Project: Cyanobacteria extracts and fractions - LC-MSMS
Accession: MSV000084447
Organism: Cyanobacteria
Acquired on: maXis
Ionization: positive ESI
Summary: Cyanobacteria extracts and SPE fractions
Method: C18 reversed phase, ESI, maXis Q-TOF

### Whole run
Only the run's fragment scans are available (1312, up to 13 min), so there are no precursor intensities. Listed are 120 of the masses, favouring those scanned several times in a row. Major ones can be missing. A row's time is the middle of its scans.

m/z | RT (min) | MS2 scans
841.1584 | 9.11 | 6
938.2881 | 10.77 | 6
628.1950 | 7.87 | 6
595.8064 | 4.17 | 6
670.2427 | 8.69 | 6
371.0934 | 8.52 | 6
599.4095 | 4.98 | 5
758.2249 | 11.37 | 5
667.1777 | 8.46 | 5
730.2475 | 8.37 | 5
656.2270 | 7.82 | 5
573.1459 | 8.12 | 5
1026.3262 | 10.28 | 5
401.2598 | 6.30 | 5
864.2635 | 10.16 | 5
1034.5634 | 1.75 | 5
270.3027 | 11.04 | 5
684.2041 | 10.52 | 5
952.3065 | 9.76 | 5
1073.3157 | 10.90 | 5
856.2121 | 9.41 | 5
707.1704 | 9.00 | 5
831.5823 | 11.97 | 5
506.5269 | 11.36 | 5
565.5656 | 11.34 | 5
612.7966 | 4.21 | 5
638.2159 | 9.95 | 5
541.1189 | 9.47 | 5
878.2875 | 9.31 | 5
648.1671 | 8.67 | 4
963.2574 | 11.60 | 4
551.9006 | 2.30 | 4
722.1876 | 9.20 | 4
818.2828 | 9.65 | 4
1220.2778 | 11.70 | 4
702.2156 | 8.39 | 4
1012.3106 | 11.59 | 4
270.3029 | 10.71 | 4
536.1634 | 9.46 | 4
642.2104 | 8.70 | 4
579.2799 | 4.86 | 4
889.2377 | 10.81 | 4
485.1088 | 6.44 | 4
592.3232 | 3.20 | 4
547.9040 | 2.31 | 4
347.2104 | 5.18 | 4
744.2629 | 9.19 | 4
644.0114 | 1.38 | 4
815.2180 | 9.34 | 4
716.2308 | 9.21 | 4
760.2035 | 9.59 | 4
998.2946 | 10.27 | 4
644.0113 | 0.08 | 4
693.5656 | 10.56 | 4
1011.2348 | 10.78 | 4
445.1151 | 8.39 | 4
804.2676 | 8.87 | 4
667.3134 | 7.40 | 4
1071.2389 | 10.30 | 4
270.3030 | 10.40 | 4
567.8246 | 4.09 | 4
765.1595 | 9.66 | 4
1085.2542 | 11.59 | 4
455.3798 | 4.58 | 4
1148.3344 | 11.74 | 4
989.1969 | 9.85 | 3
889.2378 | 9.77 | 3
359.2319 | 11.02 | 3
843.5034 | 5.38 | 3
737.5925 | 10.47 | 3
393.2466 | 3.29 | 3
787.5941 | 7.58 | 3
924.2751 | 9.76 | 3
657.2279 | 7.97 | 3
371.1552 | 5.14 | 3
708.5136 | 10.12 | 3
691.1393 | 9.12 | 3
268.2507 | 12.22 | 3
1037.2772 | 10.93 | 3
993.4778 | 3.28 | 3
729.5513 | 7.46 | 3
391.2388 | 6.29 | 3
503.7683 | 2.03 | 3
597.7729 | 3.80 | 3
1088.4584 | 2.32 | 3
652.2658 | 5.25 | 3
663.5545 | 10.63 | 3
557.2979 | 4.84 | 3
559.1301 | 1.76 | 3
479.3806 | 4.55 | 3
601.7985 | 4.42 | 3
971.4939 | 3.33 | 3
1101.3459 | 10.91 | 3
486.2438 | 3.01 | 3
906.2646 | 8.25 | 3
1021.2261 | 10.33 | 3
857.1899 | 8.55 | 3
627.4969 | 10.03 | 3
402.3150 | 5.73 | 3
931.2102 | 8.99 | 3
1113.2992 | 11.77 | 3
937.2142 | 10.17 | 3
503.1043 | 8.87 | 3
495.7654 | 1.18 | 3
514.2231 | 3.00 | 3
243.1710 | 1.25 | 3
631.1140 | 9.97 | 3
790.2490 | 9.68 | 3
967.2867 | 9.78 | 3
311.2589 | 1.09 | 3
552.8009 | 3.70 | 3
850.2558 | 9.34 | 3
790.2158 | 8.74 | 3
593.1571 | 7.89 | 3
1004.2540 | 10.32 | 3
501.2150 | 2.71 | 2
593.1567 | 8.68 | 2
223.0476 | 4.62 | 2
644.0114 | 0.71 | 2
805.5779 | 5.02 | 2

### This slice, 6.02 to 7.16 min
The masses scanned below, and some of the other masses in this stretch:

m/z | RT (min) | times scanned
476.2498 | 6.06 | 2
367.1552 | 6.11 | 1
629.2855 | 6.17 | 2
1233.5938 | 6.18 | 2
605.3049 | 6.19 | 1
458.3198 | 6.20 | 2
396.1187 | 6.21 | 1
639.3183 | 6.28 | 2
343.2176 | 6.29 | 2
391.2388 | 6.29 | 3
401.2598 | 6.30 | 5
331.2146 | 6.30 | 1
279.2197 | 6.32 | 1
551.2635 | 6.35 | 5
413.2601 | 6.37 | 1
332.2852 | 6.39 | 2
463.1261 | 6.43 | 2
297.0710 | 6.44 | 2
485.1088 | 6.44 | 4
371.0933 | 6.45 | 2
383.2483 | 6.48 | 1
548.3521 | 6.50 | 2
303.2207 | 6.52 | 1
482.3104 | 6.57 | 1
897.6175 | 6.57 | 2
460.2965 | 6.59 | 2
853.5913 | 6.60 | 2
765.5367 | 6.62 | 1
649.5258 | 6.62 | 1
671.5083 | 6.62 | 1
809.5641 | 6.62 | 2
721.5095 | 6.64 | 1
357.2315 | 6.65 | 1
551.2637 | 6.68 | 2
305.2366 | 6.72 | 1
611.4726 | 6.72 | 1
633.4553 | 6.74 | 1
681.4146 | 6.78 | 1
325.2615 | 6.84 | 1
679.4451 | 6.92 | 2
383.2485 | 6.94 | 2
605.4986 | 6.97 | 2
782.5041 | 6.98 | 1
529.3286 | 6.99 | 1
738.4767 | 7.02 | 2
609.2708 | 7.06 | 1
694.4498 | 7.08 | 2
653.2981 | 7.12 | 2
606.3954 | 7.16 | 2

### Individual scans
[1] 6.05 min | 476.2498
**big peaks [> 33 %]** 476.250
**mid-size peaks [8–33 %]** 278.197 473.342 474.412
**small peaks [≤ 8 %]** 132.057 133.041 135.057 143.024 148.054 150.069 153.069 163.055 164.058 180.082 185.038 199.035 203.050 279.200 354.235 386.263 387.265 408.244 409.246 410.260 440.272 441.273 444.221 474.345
Tentative composition C29H35ClN3O+.

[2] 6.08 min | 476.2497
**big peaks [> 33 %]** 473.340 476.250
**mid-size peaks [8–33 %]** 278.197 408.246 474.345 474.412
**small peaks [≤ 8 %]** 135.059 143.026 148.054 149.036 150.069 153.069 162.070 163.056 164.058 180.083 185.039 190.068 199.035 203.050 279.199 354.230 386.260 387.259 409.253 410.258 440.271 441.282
Tentative composition C29H35ClN3O+.

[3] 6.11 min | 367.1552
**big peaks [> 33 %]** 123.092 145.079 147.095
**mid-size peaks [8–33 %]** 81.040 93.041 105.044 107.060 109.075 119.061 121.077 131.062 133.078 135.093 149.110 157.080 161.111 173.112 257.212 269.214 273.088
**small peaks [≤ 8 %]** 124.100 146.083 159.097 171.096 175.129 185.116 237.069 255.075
Low-mass fragments fit 123.092 C7H11N2+. Ranked ion formulas (unconfirmed): C14H27N2O7S+ 0.12.

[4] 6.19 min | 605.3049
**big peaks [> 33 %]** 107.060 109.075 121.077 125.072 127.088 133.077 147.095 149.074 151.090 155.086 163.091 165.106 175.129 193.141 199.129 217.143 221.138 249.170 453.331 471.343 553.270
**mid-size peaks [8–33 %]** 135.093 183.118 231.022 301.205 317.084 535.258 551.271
Losses from the precursor: 3 H2O to 551.271. Low-mass fragments fit 127.088 C6H11N2O+.

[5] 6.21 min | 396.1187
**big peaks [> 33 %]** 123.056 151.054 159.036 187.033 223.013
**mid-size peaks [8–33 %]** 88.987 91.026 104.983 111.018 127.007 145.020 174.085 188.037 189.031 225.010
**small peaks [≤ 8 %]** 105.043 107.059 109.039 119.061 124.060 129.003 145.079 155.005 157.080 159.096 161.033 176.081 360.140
Ranked ion formulas (unconfirmed): C18H17F3N3O4+ 0.09.

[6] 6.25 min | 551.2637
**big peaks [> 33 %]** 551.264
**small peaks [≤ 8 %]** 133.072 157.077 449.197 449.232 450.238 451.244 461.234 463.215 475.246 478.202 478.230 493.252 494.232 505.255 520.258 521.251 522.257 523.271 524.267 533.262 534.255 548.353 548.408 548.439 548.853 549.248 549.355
Losses from the precursor: CH2O to 521.251, CH2O2 to 505.255.

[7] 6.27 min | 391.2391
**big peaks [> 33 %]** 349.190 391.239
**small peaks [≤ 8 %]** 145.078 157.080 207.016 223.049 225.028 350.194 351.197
Tentative composition C25H31N2O2+.
Peak formulas, by exact mass:
  349.190 C22H25N2O2+ loss of C3H6
  391.239 C25H31N2O2+ precursor

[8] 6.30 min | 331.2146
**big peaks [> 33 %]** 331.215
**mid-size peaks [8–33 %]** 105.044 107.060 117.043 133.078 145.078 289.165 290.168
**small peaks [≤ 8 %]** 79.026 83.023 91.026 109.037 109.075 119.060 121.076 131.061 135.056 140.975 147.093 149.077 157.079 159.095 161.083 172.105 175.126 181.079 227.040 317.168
Losses from the precursor: C3H6 to 289.165. Low-mass fragments fit 83.023 C3H3N2O+.

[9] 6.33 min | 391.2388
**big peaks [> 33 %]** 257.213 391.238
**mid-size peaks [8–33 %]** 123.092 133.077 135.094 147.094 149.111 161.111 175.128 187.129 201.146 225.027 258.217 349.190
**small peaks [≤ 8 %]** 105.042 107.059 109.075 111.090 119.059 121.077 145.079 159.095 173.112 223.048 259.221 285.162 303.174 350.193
Losses from the precursor: C3H6 to 349.190. Low-mass fragments fit 123.092 C7H11N2+.

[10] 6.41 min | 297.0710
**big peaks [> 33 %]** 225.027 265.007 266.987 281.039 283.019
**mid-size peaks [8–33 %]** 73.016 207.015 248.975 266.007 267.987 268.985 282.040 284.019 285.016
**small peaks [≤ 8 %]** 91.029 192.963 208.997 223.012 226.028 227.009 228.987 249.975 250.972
Likely metal adduct ion.

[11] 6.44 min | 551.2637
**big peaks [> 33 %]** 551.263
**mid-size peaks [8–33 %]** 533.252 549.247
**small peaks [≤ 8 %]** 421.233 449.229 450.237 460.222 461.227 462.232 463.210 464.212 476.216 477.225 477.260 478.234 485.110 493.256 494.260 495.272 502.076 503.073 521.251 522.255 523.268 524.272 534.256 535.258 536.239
Losses from the precursor: H2O to 533.252, CO to 523.268, CH2O to 521.251. Ranked ion formulas (unconfirmed): C30H40NaO8+ 0.45; C39H35O3+ 0.21; C27H39N2O10+ 0.14.

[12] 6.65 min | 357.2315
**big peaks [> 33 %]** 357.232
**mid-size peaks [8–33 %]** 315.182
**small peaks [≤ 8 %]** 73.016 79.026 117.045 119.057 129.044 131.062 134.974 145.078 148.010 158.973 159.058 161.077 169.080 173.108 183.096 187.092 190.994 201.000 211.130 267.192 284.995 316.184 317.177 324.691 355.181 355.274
Tentatively Rolofylline, CCCn1c(=O)c2nc(C34CC5CC(CC3C5)C4)[nH]c2n(CCC)c1=O (C20H28N4O2, [M+H]+).
Peak formulas, by exact mass:
  117.045 C7H5N2+
  129.044 C8H5N2+
  131.062 C8H7N2+
  145.078 C9H9N2+
  173.108 C11H13N2+ loss of C9H16N2O2
  315.182 C17H23N4O2+ loss of C3H6
  357.232 C20H29N4O2+ precursor
Candidates for C20H28N4O2 [M+H]+, with the chance of each:
  0.56 Rolofylline, CCCn1c(=O)c2nc(C34CC5CC(CC3C5)C4)[nH]c2n(CCC)c1=O
  0.44 something else

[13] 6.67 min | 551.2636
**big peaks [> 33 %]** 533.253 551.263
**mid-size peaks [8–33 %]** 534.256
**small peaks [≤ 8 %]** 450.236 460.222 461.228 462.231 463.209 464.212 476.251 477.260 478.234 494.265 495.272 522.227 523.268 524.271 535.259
Losses from the precursor: H2O to 533.253, CO to 523.268. Ranked ion formulas (unconfirmed): C27H39N2O10+ 0.41.

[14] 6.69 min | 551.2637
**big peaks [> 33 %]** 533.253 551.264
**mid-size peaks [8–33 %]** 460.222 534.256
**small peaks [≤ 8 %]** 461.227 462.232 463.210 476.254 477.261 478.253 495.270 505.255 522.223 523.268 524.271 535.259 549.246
Losses from the precursor: H2O to 533.253, CO to 523.268. Ranked ion formulas (unconfirmed): C27H39N2O10+ 0.38; C39H35O3+ 0.22.

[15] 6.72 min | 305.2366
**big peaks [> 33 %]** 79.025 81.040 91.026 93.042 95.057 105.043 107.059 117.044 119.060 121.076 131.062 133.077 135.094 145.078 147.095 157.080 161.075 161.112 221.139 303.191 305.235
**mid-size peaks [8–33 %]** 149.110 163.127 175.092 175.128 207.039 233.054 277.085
Not annotated.

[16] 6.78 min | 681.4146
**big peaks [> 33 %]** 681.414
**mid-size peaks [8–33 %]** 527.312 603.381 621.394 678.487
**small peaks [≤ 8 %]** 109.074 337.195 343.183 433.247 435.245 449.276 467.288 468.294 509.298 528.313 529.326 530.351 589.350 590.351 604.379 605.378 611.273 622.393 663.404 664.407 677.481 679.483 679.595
Tentative composition C42H58NaO6+. This spectrum alone may not be enough to confirm it.
Peak formulas, by exact mass:
  433.247 C30H34NaO+
  449.276 C31H38NaO+
  467.288 C31H40NaO2+
  509.298 C33H42NaO3+ loss of C9H16O3
  663.404 C42H56NaO5+ loss of H2O
  681.414 C42H58NaO6+ precursor
Candidates for C42H58O6 [M+Na]+, with the chance of each:
  0.40 Fucoxanthin, CC(=O)OC1CC(C)(C)C(=C=CC(C)=CC=CC(C)=CC=CC=C(C)C=CC=C(C)C(=O)CC23OC2(C)CC(O)CC3(C)C)C(C)(O)C1
  0.03 CC(=O)OC1CC(C)(C)C2(C=CC(C)=CC=CC(C)=CC=CC=C(C)C=CC=C(C)C(=O)CC34OC3(C)CC(O)CC4(C)C)OC2(C)C1
  0.57 something else

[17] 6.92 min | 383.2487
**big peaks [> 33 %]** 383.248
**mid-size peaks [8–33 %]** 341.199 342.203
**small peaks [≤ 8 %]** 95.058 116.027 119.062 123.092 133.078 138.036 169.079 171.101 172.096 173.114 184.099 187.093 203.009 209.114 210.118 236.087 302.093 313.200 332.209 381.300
Losses from the precursor: C3H6 to 341.199. Low-mass fragments fit 123.092 C7H11N2+.

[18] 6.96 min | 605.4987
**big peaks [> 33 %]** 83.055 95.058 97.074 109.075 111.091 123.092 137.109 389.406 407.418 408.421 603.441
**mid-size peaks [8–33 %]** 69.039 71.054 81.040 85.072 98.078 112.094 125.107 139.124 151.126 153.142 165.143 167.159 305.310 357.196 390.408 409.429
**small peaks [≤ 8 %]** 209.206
Low-mass fragments fit 139.124 C8H15N2+, 123.092 C7H11N2+.

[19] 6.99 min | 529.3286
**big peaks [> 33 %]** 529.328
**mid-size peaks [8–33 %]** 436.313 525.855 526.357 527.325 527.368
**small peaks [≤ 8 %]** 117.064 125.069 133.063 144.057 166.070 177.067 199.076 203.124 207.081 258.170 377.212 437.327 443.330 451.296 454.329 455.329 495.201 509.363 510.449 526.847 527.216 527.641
Losses from the precursor: C2H2O3 to 455.329, C3H2O3 to 443.330. Low-mass fragments fit 117.064 C4H9N2O2+.

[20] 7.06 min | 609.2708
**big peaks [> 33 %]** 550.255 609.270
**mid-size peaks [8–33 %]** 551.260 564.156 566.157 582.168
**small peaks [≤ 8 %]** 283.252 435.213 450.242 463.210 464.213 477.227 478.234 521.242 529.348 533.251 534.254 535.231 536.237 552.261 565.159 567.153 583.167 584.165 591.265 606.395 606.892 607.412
Tentative composition C32H42NaO10+.
Peak formulas, by exact mass:
  463.210 C26H32NaO6+ loss of C6H10O4
  609.270 C32H42NaO10+ precursor

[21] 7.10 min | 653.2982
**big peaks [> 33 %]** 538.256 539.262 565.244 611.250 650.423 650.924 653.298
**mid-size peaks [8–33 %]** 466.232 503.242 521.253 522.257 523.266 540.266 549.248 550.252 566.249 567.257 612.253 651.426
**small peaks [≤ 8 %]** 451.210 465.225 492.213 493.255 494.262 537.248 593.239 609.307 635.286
C37H41N4O7+; most likely C37H40N4O7 as [M+H]+. No structure assigned.
Peak formulas, by exact mass:
  466.232 C26H32N3O5+ loss of C11H9NO2
  537.248 C32H33N4O4+ loss of C5H8O3
  539.262 C32H35N4O4+ loss of C5H6O3
  549.248 C33H33N4O4+ loss of C4H8O3
  565.244 C33H33N4O5+ loss of C4H8O2
  567.257 C33H35N4O5+ loss of C4H6O2
  593.239 C34H33N4O6+ loss of C3H8O
  609.307 C36H41N4O5+ loss of CO2
  611.250 C34H35N4O7+ loss of C3H6
  635.286 C37H39N4O6+ loss of H2O
  653.298 C37H41N4O7+ precursor

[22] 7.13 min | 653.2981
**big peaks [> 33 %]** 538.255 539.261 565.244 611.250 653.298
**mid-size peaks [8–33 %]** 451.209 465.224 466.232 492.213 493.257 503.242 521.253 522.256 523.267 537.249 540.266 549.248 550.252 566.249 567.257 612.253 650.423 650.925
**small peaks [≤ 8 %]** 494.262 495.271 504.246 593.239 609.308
C37H41N4O7+; most likely C37H40N4O7 as [M+H]+. No structure assigned.
Peak formulas, by exact mass:
  537.249 C32H33N4O4+ loss of C5H8O3
  539.261 C32H35N4O4+ loss of C5H6O3
  549.248 C33H33N4O4+ loss of C4H8O3
  565.244 C33H33N4O5+ loss of C4H8O2
  567.257 C33H35N4O5+ loss of C4H6O2
  593.239 C34H33N4O6+ loss of C3H8O
  609.308 C36H41N4O5+ loss of CO2
  611.250 C34H35N4O7+ loss of C3H6
  653.298 C37H41N4O7+ precursor

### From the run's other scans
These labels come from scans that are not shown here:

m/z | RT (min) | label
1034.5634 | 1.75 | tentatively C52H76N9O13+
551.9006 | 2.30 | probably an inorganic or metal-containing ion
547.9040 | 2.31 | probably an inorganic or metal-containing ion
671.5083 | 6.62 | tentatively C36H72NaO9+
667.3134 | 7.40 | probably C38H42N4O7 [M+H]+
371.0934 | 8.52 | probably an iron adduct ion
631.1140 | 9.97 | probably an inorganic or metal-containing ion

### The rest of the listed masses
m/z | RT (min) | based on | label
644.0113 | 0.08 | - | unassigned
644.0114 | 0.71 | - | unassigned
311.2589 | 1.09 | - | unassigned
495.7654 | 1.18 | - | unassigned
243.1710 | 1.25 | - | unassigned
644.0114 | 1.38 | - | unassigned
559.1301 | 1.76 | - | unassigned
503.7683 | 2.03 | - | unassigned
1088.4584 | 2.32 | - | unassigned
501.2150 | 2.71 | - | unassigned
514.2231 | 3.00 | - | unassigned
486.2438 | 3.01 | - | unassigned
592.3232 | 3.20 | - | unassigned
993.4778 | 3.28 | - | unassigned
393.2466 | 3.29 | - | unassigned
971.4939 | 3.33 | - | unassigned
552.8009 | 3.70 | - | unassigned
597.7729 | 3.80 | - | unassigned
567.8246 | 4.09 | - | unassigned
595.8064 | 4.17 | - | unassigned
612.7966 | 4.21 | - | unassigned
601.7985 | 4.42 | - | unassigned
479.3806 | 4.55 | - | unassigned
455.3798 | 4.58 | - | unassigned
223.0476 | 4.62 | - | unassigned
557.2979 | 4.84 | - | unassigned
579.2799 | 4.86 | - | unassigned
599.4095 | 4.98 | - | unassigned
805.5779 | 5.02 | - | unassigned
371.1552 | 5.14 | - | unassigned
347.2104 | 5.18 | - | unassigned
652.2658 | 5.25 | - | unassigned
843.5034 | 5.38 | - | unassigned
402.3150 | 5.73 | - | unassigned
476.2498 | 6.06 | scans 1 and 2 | tentatively C29H35ClN3O+
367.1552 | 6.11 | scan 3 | unassigned
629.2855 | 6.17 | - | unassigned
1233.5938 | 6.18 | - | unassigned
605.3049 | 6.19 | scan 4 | unassigned
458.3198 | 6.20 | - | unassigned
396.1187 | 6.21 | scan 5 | unassigned
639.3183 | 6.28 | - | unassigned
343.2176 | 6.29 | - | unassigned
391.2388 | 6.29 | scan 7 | tentatively C25H31N2O2+
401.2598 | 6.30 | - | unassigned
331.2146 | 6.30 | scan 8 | unassigned
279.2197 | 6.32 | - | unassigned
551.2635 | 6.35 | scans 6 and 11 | unassigned
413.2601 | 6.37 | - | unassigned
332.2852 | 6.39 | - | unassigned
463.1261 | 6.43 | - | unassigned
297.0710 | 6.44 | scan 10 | probably a metal adduct ion
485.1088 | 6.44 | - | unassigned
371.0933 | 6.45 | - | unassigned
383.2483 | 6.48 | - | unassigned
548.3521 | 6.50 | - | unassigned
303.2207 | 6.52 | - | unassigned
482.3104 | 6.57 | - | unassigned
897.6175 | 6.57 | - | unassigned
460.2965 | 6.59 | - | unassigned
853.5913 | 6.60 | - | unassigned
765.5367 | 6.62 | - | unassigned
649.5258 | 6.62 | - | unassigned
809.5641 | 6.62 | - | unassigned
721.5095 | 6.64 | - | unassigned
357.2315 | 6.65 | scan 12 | tentatively Rolofylline, C20H28N4O2 [M+H]+
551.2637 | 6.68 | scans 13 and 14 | unassigned
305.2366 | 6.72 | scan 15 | unassigned
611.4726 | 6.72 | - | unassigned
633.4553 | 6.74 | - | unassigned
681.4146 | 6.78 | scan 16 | tentatively C42H58NaO6+
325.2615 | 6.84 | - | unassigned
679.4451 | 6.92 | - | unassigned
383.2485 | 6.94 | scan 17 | unassigned
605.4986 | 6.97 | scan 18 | unassigned
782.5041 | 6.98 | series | probably an ethoxylated polymer, in a series with steps of C2H4O
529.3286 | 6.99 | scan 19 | unassigned
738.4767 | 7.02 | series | probably an ethoxylated polymer, in a series with steps of C2H4O
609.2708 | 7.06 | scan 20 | tentatively C32H42NaO10+
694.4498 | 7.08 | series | probably an ethoxylated polymer, in a series with steps of C2H4O
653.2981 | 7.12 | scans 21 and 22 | probably C37H40N4O7 [M+H]+
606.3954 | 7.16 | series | probably an ethoxylated polymer, in a series with steps of C2H4O
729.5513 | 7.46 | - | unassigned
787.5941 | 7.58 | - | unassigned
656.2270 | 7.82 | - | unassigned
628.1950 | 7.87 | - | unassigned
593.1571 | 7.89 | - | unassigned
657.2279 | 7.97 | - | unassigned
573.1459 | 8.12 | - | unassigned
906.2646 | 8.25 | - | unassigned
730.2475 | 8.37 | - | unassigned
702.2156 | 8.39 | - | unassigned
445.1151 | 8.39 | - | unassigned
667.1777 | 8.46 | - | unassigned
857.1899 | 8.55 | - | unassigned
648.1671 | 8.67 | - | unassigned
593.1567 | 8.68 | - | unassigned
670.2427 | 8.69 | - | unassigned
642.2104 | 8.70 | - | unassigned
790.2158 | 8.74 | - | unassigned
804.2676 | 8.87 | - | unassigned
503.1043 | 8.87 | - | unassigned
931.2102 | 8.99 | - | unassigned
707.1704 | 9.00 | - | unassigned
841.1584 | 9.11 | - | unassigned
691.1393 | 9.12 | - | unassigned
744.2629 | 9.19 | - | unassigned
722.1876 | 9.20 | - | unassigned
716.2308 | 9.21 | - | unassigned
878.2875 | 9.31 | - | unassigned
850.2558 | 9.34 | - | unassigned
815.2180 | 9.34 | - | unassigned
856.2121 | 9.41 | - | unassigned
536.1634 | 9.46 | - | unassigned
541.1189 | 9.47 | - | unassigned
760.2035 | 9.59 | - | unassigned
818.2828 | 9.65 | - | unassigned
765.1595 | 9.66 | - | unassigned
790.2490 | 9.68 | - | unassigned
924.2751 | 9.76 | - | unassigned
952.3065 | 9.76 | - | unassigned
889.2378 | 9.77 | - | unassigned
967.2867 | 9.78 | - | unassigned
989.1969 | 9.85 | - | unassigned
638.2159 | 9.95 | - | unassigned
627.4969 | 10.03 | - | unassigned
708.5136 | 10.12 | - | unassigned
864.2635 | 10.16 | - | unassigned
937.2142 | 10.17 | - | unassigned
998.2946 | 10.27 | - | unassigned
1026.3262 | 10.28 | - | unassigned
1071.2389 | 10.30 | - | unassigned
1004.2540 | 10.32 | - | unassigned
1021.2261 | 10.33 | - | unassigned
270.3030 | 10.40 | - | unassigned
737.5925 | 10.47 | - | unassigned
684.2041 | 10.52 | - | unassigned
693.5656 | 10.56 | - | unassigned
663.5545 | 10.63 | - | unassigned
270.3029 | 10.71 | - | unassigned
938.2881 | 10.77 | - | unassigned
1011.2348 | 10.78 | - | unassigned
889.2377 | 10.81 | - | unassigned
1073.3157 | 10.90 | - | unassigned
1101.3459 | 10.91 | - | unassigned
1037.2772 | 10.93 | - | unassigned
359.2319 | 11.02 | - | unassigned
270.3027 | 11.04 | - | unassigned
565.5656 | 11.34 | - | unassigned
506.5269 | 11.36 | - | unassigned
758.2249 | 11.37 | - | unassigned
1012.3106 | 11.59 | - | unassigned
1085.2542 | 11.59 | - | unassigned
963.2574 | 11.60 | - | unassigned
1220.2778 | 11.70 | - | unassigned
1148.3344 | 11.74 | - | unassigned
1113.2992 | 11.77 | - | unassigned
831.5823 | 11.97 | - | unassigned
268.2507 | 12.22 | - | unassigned